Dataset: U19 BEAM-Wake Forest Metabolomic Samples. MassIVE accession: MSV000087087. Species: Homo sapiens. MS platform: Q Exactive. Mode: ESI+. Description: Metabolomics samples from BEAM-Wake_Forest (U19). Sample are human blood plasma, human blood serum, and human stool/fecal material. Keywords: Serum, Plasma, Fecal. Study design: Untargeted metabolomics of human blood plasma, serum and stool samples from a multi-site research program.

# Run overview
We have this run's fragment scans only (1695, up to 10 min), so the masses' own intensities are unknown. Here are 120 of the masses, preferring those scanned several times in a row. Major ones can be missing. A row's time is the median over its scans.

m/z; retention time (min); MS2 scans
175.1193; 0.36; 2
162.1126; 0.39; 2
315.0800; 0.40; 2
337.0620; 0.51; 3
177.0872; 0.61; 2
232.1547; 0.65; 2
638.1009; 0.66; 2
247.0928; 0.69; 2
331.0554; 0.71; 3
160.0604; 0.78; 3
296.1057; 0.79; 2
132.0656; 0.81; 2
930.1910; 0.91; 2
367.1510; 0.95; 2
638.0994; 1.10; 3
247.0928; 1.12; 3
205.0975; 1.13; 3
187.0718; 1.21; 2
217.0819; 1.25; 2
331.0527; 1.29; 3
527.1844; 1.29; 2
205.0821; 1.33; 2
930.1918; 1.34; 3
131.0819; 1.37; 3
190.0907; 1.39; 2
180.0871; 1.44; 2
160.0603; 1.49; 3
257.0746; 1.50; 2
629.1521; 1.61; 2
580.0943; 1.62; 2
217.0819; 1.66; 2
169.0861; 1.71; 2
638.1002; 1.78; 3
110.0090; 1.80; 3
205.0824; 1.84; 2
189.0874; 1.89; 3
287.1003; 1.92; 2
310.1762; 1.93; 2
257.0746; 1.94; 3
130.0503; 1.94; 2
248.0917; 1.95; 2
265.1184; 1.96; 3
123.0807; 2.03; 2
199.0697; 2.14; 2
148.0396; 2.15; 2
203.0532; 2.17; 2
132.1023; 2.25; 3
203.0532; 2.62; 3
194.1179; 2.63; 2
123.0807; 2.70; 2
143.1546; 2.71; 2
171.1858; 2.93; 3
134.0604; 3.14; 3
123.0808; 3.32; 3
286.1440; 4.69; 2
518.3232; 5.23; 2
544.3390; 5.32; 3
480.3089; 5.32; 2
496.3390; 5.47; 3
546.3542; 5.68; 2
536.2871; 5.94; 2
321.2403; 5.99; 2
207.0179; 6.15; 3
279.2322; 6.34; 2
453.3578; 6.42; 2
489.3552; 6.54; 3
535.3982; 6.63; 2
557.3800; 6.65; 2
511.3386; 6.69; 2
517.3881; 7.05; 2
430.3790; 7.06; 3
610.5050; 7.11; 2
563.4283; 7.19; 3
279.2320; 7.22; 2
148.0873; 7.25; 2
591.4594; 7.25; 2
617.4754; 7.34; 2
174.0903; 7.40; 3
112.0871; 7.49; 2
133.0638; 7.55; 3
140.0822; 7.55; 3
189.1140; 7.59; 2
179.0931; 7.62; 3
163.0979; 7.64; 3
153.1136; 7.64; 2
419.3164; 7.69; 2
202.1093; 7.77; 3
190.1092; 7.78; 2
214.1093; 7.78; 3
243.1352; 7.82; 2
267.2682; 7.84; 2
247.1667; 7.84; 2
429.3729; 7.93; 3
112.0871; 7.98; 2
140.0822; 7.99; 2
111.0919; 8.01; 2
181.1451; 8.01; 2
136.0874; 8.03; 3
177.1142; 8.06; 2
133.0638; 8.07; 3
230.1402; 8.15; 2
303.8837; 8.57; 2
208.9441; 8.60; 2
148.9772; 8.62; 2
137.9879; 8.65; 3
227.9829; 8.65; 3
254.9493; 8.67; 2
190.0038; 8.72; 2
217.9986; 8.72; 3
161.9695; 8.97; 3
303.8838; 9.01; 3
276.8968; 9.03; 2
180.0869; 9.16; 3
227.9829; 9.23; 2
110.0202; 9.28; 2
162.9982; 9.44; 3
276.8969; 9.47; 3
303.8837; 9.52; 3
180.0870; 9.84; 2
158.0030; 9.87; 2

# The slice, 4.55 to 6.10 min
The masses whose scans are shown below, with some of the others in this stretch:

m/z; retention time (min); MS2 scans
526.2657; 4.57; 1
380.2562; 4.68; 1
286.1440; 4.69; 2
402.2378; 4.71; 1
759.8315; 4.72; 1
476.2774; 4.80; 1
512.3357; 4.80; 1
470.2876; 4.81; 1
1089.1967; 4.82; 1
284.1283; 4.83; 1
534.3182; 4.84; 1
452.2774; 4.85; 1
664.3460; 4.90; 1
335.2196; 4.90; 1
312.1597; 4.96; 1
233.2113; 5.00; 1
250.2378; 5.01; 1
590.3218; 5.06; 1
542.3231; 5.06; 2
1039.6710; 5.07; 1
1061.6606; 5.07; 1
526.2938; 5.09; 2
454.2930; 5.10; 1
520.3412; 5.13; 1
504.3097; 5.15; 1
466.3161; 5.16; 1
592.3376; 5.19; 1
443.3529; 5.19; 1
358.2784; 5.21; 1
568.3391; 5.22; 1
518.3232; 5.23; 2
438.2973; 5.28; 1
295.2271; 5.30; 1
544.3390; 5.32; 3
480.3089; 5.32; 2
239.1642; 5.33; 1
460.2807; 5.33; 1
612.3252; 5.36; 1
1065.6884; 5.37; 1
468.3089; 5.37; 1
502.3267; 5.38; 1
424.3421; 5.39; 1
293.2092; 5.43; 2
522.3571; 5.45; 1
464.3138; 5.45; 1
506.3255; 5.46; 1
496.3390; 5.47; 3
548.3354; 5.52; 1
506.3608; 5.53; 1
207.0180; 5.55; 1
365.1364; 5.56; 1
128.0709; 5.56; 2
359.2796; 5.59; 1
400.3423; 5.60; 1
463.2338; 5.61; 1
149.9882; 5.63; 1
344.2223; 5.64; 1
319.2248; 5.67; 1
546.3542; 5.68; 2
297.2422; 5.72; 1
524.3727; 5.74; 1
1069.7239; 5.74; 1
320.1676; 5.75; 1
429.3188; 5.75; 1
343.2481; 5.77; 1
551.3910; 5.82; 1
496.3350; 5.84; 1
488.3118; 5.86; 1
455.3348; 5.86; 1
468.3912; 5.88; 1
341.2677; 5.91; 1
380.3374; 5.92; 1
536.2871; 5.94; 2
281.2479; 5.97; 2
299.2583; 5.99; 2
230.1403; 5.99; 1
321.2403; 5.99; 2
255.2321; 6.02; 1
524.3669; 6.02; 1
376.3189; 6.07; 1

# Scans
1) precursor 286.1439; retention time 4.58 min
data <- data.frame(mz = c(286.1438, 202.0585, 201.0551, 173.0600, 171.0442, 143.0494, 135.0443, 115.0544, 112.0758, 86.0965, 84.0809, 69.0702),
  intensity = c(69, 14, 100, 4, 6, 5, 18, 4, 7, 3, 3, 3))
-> C17H19NO3, seen as [M+H]+. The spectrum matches Piperine, O=C(C=CC=Cc1ccc2c(c1)OCO2)N1CCCCC1 (MSI level 2).

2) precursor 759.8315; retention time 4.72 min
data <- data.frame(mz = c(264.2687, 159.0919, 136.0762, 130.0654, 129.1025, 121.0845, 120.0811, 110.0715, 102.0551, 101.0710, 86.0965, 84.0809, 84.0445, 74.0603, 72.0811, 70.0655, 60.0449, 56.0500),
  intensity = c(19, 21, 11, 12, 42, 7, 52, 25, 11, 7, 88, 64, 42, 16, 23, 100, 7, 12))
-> Small ions: 120.0811 C8H10N+, 86.0965 C5H12N+, 84.0809 C5H10N+, 84.0445 C4H6NO+, 70.0655 C4H8N+. Commonly read as 120.0811 (phenylalanine immonium), 86.0965 (leucine or isoleucine immonium), 84.0809 (lysine or pipecolate immonium), though other structures fit. No formula scored well. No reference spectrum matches.

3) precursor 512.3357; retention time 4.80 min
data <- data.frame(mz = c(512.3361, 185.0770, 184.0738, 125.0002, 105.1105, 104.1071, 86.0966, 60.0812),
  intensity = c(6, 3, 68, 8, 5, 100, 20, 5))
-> Fragments: 184.0738 C5H15NO4P+, 125.0002 C2H6O4P+, 104.1071 C5H14NO+, 86.0966 C5H12N+, 60.0812 C3H10N+. Tentatively the lipid LPC 16:0;O (C24H50NO8P, [M+H]+). Estimated probability 0.99.

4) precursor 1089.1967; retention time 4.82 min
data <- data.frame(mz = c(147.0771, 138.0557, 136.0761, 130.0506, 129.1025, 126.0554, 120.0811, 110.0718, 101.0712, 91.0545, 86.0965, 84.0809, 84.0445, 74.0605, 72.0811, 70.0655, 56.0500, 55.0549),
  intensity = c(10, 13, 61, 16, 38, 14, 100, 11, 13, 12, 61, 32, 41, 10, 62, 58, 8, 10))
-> Small ions: 136.0761 C8H10NO+, 120.0811 C8H10N+, 86.0965 C5H12N+, 72.0811 C4H10N+, 70.0655 C4H8N+. Commonly read as 136.0761 (tyrosine immonium), 120.0811 (phenylalanine immonium), 86.0965 (leucine or isoleucine immonium), though other structures fit. No formula scored well. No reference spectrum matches.

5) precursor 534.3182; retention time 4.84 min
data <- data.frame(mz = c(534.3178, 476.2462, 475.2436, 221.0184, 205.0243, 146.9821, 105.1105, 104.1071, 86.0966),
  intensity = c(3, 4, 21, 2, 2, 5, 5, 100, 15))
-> Comes out with scan 3, and the two masses fit one molecule, C24H50NO8P, as [M+H]+ there and [M+Na]+ here. Tentatively the lipid LPC 16:0;O (C24H50NO8P, [M+Na]+). Estimated probability 0.95.

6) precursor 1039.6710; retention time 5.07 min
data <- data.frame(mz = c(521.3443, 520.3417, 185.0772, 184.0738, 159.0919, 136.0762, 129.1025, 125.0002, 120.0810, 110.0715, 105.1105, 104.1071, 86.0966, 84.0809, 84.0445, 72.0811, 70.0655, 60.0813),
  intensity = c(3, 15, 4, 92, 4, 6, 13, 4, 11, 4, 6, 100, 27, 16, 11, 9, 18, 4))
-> Fragments: 184.0738 C5H15NO4P+, 129.1025 C6H13N2O+, 104.1071 C5H14NO+, 86.0966 C5H12N+, 84.0809 C5H10N+, 70.0655 C4H8N+. Best ion formula, uncertain: C52H101N2O14P2+. Estimated probability 0.75.

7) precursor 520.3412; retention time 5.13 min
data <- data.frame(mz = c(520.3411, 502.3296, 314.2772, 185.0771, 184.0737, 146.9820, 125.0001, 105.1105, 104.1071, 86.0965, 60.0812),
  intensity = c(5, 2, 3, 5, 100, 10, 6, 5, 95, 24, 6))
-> Tentatively the lipid LPC 18:2 (C26H50NO7P, [M+H]+). Estimated probability 0.57.

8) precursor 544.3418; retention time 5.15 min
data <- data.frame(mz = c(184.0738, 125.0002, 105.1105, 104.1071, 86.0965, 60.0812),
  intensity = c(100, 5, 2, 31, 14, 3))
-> Fragment formulas: 184.0738 C5H15NO4P+, 104.1071 C5H14NO+. Fragments are those of a lysophosphatidylcholine. Mass fits LPC 20:4, C28H50NO7P, as [M+H]+.

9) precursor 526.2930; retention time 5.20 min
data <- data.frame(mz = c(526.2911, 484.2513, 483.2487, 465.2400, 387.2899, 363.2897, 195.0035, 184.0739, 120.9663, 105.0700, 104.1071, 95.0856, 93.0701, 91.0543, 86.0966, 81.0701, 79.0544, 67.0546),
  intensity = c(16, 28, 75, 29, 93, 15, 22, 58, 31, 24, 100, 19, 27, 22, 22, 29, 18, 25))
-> Composition C25H46NNaO7P+; not identified further. Another ion of the same compound would help confirm this. Estimated probability 0.91.

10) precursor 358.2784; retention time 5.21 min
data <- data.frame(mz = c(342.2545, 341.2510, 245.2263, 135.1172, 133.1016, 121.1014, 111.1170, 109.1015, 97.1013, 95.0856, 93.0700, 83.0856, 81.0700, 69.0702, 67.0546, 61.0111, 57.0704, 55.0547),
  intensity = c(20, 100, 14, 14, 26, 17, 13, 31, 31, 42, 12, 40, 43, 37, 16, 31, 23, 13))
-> Neutral losses: NH3 to 341.2510. Small ions: 97.1013 C7H13+, 95.0856 C7H11+, 83.0856 C6H11+, 81.0700 C6H9+, 69.0702 C5H9+. Candidate ion formulas, none certain: C20H40NO2S+, score 0.64. If right, neutral C20H39NO2S, [M+H]+. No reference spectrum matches.

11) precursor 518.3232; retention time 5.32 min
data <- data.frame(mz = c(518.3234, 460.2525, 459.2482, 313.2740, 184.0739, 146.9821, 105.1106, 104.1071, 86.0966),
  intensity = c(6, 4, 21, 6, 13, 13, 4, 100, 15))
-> [M+Na]+ of LPC 16:0, C24H50NO7P; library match, given at the level the spectrum supports.

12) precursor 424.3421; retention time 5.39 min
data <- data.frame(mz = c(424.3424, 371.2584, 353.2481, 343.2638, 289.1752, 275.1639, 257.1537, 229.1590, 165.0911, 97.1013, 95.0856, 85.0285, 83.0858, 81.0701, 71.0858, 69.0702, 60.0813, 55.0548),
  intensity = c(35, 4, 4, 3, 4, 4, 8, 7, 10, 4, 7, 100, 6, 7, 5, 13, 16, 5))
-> Fragments: 229.1590 C16H21O+, 165.0911 C10H13O2+, 95.0856 C7H11+, 85.0285 C4H5O2+, 69.0702 C5H9+, 60.0813 C3H10N+. Composition C25H46NO4+; not identified further. Estimated probability 1.00.

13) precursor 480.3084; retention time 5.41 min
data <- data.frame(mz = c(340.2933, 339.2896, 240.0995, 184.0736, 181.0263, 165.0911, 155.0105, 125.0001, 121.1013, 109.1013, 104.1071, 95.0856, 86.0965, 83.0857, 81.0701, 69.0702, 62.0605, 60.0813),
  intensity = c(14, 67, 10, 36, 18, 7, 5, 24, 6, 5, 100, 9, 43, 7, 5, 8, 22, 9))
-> Composition C23H47NO7P+; not identified further. Estimated probability 1.00. Likely class: Glycerophospholipids.

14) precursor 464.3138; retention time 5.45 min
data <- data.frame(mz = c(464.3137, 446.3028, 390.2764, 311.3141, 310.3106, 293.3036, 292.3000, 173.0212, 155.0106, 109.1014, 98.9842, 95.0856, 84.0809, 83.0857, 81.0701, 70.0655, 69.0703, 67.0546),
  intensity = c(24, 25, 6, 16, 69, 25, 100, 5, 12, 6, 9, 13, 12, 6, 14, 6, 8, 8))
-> Ion C23H47NO6P+, likely [M+H]+ of C23H46NO6P; structure open. Estimated probability 0.97.
Candidates for C23H46NO6P [M+H]+, with the chance of each: 0.13 CCCCCC=CCC=CCCCCCCCCNCCOP(=O)(O)OCC(O)CO (in silico) | 0.87 none of these

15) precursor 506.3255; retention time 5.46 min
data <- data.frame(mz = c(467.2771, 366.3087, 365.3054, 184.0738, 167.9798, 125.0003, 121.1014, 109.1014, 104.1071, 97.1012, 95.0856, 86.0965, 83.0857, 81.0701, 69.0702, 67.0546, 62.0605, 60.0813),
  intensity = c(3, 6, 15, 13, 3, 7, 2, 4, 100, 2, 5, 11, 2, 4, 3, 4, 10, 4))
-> Composition C25H49NO7P+; not identified further. Estimated probability 1.00. Likely class: Glycerophospholipids.

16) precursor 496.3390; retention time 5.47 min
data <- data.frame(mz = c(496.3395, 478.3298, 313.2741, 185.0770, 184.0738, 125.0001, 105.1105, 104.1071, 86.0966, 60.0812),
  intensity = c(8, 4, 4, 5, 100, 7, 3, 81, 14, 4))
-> [M+H]+ of LPC 16:0, C24H50NO7P (rule-based lipid annotation).

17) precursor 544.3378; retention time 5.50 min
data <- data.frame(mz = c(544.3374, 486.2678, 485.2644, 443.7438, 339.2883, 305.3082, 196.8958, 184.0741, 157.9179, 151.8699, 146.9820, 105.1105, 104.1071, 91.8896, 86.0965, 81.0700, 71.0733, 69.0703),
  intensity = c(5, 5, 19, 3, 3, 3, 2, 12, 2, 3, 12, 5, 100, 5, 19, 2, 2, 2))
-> Level 3: C26H52NO7P | [M+Na]+ | LPC 18:1 or isomer.

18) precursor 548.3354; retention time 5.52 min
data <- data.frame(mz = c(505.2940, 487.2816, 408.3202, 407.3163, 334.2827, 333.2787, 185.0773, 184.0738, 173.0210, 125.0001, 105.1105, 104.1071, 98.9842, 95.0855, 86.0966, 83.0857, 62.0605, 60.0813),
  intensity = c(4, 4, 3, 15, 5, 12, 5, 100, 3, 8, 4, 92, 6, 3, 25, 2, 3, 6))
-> Fragment formulas: 407.3163 C25H43O4+, 184.0738 C5H15NO4P+, 104.1071 C5H14NO+, 86.0966 C5H12N+. Composition C27H51NO8P+; not identified further. Estimated probability 0.99.

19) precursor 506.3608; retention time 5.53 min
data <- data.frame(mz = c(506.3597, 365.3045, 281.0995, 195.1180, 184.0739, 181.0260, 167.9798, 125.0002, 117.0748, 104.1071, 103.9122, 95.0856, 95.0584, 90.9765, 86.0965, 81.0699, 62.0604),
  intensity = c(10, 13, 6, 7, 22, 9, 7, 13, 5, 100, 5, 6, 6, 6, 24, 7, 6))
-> Peaks explained: 104.1071 C5H14NO+, 86.0965 C5H12N+. Ion C26H53NO6P+, likely [M+H]+ of C26H52NO6P; structure open. Estimated probability 0.89.

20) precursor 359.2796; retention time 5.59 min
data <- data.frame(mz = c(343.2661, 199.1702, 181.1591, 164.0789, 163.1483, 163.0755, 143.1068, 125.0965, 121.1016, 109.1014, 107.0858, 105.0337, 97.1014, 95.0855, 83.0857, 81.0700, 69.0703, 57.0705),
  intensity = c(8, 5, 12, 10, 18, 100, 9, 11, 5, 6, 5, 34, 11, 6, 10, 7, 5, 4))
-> Ion C20H39O5+, likely [M+H]+ of C20H38O5; structure open. Estimated probability 0.80.

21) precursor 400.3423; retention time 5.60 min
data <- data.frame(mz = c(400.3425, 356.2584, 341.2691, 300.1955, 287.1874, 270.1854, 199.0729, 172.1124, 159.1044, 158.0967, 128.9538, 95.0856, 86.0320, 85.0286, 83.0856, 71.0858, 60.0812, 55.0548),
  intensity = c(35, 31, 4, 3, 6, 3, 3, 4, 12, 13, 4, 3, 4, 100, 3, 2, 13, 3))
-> Level 3: CAR 16:0 | C23H45NO4 | [M+H]+.

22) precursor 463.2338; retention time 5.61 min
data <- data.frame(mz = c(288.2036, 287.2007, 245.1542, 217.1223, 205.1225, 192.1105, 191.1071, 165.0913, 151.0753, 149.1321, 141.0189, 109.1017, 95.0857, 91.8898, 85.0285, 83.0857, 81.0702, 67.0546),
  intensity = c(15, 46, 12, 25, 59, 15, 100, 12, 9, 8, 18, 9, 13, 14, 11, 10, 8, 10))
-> Neutral losses: C6H8O6 to 287.2007. Best ion formula, uncertain: C25H35O8+. Estimated probability 0.85.

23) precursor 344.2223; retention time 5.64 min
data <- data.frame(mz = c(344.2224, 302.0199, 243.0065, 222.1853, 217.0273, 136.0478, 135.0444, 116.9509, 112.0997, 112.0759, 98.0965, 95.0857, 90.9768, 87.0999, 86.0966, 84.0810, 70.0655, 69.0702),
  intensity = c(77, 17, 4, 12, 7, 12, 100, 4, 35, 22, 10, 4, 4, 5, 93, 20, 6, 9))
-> Fragments: 135.0444 C8H7O2+, 86.0966 C5H12N+. Tentatively Piperolein B, O=C(CCCCCCC=Cc1ccc2c(c1)OCO2)N1CCCCC1 (C21H29NO3, [M+H]+). Estimated probability 0.55.
Candidates for C21H29NO3 [M+H]+, with the chance of each: 0.55 Piperolein B, O=C(CCCCCCC=Cc1ccc2c(c1)OCO2)N1CCCCC1 | 0.45 none of these

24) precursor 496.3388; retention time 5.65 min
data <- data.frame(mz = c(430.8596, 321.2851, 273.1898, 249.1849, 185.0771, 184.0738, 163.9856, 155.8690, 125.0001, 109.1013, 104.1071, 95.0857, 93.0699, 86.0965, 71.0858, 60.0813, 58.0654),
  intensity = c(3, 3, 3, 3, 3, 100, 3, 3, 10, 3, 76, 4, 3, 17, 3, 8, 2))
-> Assigned product ions: 184.0738 C5H15NO4P+, 104.1071 C5H14NO+, 86.0965 C5H12N+. Level 3: LPC 16:0 | C24H50NO7P | [M+H]+.

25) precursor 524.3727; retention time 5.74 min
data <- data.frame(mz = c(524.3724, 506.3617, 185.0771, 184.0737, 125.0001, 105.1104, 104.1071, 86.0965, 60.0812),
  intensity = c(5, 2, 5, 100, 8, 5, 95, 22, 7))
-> lysophosphatidylcholine; LPC 18:0; C26H54NO7P; [M+H]+. The spectrum gives chain length, not branching or attachment site.

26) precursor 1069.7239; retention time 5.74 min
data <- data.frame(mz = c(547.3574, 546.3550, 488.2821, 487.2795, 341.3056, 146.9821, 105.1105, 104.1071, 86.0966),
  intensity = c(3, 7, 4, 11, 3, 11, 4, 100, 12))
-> Elutes with scan 25, and together they fit one molecule, C26H54NO7P, as [M+H]+ there and [2M+Na]+ here. Without that clue: Small ions: 104.1071 C5H14NO+, 86.0966 C5H12N+. Commonly read as 104.1071 (choline), though other structures fit. No formula scored well. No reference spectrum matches.

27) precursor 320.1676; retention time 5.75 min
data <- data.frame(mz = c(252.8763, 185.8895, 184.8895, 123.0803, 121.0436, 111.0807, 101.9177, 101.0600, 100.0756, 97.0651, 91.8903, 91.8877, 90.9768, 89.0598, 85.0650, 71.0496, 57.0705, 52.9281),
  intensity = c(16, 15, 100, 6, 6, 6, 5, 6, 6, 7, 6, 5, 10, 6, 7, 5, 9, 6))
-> Small ions: 100.0756 C5H10NO+, 97.0651 C6H9O+, 89.0598 C4H9O2+, 85.0650 C5H9O+, 57.0705 C4H9+. No formula scored well. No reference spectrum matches.

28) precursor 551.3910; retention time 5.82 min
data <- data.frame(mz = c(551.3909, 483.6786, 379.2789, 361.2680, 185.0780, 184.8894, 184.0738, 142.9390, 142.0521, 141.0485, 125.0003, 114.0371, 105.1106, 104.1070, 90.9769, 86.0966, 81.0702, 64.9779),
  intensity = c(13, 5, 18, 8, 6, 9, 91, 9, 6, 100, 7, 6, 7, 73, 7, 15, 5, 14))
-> Composition C28H57NO7P+; not identified further. What was isolated is the M+1 isotope of that ion. Estimated probability 0.96.

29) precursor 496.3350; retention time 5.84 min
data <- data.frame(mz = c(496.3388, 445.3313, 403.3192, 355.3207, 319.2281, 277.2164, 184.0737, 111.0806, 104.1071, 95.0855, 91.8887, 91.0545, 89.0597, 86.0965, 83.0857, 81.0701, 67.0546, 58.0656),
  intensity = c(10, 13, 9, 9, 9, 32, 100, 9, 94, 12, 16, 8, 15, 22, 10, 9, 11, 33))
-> Small ions: 104.1071 C5H14NO+, 95.0855 C7H11+, 89.0597 C4H9O2+, 86.0965 C5H12N+, 58.0656 C3H8N+. Commonly read as 104.1071 (choline), 89.0597 (polyethylene glycol unit), though other structures fit. No formula scored well. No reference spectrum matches.

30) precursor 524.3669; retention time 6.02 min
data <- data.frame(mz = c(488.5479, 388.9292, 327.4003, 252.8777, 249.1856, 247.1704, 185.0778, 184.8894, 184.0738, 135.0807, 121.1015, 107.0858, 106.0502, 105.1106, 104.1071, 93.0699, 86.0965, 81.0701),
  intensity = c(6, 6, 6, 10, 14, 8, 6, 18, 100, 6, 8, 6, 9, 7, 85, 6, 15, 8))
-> Small ions: 121.1015 C9H13+, 106.0502 C3H8NO3+, 104.1071 C5H14NO+, 86.0965 C5H12N+, 81.0701 C6H9+. Commonly read as 104.1071 (choline), though other structures fit. No formula scored well. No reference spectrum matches.

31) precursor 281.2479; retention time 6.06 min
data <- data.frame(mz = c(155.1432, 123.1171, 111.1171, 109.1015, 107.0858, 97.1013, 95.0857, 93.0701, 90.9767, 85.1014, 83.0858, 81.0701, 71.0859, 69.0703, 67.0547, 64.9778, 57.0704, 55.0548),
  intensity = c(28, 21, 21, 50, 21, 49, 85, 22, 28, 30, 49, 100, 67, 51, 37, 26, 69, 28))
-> Peaks explained: 109.1015 C8H13+, 95.0857 C7H11+, 81.0701 C6H9+, 71.0859 C5H11+, 69.0703 C5H9+, 57.0704 C4H9+. Composition C18H33O2+; not identified further. Estimated probability 1.00.

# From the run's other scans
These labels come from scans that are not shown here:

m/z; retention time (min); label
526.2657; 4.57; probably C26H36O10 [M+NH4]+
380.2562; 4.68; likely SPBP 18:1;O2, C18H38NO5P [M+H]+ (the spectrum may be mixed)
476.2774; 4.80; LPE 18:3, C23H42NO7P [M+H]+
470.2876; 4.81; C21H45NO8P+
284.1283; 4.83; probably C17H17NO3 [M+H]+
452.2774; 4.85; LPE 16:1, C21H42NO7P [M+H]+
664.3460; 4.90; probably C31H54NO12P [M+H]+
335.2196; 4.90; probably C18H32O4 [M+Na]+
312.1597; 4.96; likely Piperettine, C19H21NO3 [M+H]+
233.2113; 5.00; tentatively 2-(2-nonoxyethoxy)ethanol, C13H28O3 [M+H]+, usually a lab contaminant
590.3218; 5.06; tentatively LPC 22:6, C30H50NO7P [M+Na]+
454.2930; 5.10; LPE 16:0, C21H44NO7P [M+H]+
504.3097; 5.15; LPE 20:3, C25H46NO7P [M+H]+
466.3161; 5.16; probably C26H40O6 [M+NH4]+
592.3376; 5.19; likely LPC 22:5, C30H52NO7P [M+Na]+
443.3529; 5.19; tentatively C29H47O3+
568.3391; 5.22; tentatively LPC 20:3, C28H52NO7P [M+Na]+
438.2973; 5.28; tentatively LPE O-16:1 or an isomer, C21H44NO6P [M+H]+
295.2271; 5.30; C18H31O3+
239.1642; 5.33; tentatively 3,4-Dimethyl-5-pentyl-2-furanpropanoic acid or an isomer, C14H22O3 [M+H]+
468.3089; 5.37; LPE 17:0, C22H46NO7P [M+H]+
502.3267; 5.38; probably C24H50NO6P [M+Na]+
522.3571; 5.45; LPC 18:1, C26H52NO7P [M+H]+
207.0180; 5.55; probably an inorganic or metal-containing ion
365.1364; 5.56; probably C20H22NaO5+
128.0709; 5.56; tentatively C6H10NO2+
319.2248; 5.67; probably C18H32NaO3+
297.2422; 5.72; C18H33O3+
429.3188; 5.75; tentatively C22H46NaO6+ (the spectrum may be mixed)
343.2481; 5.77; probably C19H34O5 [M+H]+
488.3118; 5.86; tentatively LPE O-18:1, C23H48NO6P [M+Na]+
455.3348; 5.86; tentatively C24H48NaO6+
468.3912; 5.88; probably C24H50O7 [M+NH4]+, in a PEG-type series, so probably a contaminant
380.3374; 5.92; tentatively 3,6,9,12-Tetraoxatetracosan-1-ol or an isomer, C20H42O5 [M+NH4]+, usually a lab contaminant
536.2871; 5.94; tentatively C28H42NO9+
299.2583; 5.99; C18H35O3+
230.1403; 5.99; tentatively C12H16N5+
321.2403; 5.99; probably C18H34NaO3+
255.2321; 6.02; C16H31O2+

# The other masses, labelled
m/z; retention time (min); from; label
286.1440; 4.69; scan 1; putatively Piperine, C17H19NO3 [M+H]+
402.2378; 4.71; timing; probably [M+Na]+ of the molecule that gives 380.2562 (likely SPBP 18:1;O2)
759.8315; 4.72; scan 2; unknown
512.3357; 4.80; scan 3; tentatively LPC 16:0;O, C24H50NO8P [M+H]+
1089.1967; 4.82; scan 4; unknown
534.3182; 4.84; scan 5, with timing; probably [M+Na]+ of the molecule that gives 512.3357 (tentatively LPC 16:0;O)
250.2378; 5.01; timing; probably [M+NH4]+ of the molecule that gives 233.2113 (tentatively 2-(2-nonoxyethoxy)ethanol), usually a lab contaminant
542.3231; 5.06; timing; probably [M+Na]+ of the molecule that gives 520.3412 (tentatively LPC 18:2)
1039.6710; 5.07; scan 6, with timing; probably [2M+H]+ of the molecule that gives 520.3412 (tentatively LPC 18:2)
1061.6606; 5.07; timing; probably [2M+Na]+ of the molecule that gives 520.3412 (tentatively LPC 18:2)
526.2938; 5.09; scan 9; probably C25H46NNaO7P+
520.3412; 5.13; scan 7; tentatively LPC 18:2, C26H50NO7P [M+H]+
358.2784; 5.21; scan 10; unknown
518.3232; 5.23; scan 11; putatively LPC 16:0, C24H50NO7P [M+Na]+
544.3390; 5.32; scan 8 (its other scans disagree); LPC 20:4, C28H50NO7P [M+H]+
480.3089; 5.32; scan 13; C23H47NO7P+
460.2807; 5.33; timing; probably [M+Na]+ of the molecule that gives 438.2973 (tentatively LPE O-16:1 or an isomer)
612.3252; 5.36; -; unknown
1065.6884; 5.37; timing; probably [2M+Na]+ of the molecule that gives 522.3571 (LPC 18:1)
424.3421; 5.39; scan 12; C25H46NO4+
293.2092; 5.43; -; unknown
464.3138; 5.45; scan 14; probably C23H46NO6P [M+H]+
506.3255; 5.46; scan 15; C25H49NO7P+
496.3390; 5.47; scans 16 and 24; LPC 16:0, C24H50NO7P [M+H]+
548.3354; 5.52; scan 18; C27H51NO8P+
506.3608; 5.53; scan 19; probably C26H52NO6P [M+H]+
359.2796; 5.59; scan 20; probably C20H38O5 [M+H]+
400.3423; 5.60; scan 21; CAR 16:0, C23H45NO4 [M+H]+
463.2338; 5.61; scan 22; tentatively C25H35O8+
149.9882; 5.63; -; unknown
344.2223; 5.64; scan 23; tentatively Piperolein B, C21H29NO3 [M+H]+
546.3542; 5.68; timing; probably [M+Na]+ of the molecule that gives 524.3727 (LPC 18:0)
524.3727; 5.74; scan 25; LPC 18:0, C26H54NO7P [M+H]+
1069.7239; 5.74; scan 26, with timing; probably [2M+Na]+ of the molecule that gives 524.3727 (LPC 18:0)
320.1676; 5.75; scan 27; unknown
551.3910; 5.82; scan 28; perhaps an isotope peak of C28H57NO7P+
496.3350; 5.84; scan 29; unknown
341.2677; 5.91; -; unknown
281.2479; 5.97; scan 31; C18H33O2+
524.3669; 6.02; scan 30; unknown
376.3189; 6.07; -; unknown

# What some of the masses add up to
- At 4.68 min, 2 masses probably come from one molecule, likely SPBP 18:1;O2 (C18H38NO5P): 380.2562 [M+H]+ and 402.2378 [M+Na]+.
- At 4.80 min, 2 masses probably come from one molecule, tentatively LPC 16:0;O (C24H50NO8P): 512.3357 [M+H]+ and 534.3182 [M+Na]+.
- At 5.00 min, 2 masses probably come from one molecule, tentatively 2-(2-nonoxyethoxy)ethanol (C13H28O3), usually a lab contaminant: 233.2113 [M+H]+ and 250.2378 [M+NH4]+.
- At 5.13 min, 4 masses probably come from one molecule, tentatively LPC 18:2 (C26H50NO7P): 520.3412 [M+H]+, 542.3231 [M+Na]+, 1039.6710 [2M+H]+ and 1061.6606 [2M+Na]+.
- At 5.28 min, 2 masses probably come from one molecule, tentatively LPE O-16:1 or an isomer (C21H44NO6P): 438.2973 [M+H]+ and 460.2807 [M+Na]+.
- At 5.45 min, 2 masses probably come from one molecule, LPC 18:1 (C26H52NO7P): 522.3571 [M+H]+ and 1065.6884 [2M+Na]+.
- At 5.74 min, 3 masses probably come from one molecule, LPC 18:0 (C26H54NO7P): 524.3727 [M+H]+, 546.3542 [M+Na]+ and 1069.7239 [2M+Na]+.